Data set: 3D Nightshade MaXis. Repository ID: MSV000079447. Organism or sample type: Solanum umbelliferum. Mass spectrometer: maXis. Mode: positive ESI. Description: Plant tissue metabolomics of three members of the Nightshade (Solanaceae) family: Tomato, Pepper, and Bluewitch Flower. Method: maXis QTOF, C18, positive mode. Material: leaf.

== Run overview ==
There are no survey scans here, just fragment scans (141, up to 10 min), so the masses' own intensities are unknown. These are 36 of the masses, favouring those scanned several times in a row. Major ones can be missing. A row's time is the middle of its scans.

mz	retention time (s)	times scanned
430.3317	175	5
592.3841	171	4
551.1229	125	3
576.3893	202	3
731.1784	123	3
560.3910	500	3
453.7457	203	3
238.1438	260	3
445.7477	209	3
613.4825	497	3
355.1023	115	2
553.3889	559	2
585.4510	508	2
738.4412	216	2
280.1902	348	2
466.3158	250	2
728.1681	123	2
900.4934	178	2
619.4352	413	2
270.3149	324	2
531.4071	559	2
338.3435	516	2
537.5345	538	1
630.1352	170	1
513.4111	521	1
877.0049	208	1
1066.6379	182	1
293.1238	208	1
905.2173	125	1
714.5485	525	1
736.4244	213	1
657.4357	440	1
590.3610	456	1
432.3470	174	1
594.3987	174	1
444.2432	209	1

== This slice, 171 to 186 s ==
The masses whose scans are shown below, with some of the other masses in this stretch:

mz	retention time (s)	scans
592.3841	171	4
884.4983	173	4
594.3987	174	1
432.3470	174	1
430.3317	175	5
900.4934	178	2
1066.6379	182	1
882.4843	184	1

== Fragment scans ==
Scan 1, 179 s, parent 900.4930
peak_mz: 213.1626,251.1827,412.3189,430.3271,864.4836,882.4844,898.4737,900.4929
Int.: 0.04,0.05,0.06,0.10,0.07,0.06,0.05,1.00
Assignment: Tentative composition C45H74NO17+. Confidence 0.72. Likely class: Steroids and steroid derivatives.
Peaks: 213.1626 C16H21+; 412.3189 C27H42NO2+; 882.4844 C45H72NO16+ (H2O lost); 900.4929 C45H74NO17+ (precursor)
Possible structures for C45H73NO17 [M+H]+ (probability): Robeneoside B, CC1CCC2(NC1)OC1CC3C4CC=C5CC(OC6OC(CO)C(O)C(OC7OC(CO)C(O)C(O)C7O)C6OC6OC(C)C(O)C(O)C6O)CCC5(C)C4CC(O)C3(C)C1C2C, p=0.16; CC1OC(OC2C(CO)OC(OC3CCC4(C)C(=CCC5C4CC(O)C4(C)C5CC5OC6(CCC(CO)CN6)C(C)C54)C3)C(OC3OC(C)C(O)C(O)C3O)C2O)C(O)C(O)C1O, p=0.05; CC1CNC2(OC3CC4C5CC=C6CC(OC7OC(CO)C(O)C(OC8OC(CO)C(O)C(O)C8O)C7OC7OC(C)C(O)C(O)C7O)CCC6(C)C5CCC4(C)C3C2C)C(O)C1, p=0.04; CC1CNC2(OC3CC4C5CC=C6CC(OC7OC(CO)C(O)C(OC8OC(CO)C(O)C(O)C8OC8OC(C)C(O)C(O)C8O)C7O)CCC6(C)C5CCC4(C)C3C2C)C(O)C1, p=0.04; not listed, p=0.71

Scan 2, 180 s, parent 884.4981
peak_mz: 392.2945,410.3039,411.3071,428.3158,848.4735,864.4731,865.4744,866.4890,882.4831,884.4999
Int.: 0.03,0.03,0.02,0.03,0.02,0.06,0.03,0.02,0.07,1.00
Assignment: C45H74NO16+; most likely C45H73NO16 as [M+H]+. No structure assigned. Confidence 0.89. Likely class: Steroids and steroid derivatives.
Peaks: 392.2945 C27H38NO+; 410.3039 C27H40NO2+; 428.3158 C27H42NO3+; 848.4735 C45H70NO14+ (2 H2O lost); 866.4890 C45H72NO15+ (H2O lost); 884.4999 C45H74NO16+ (precursor)
Possible structures for C45H73NO16 [M+H]+ (probability): CC1CCC2(NC1)OC1CC3C4CC=C5CC(OC6OC(CO)C(OC7OC(C)C(O)C(O)C7O)C(O)C6OC6OC(C)C(O)C(O)C6O)CCC5(C)C4CC(O)C3(C)C1C2C, p=0.12; CC1CCC2(NC1)OC1CC3C4CC=C5CC(OC6OC(CO)C(O)C(O)C6OC6OC(C)C(OC7OC(C)C(O)C(O)C7O)C(O)C6O)CCC5(C)C4CC(O)C3(C)C1C2C, p=0.06; CC1CCC2(NC1)OC1CC3C4CC=C5CC(OC6OC(CO)C(O)C(OC7OC(C)C(O)C(O)C7O)C6OC6OC(C)C(O)C(O)C6O)CCC5(C)C4CC(O)C3(C)C1C2C (in silico), p=0.04; not listed, p=0.78

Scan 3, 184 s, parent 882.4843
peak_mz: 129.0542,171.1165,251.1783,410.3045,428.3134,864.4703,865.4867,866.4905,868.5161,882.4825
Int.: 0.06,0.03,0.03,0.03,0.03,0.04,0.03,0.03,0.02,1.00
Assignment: Tentative composition C45H72NO16+. Confidence 0.72.
Peaks: 129.0542 C6H9O3+; 171.1165 C13H15+; 251.1783 C19H23+; 410.3045 C27H40NO2+; 864.4703 C45H70NO15+ (H2O lost); 882.4825 C45H72NO16+ (precursor)

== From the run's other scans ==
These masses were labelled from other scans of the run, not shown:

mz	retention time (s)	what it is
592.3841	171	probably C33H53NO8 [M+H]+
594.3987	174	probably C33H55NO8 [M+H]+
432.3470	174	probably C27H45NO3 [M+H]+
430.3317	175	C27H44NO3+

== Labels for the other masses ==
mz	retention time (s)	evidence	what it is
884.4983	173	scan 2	probably C45H73NO16 [M+H]+
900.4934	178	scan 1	tentatively C45H74NO17+
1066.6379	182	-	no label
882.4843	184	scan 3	tentatively C45H72NO16+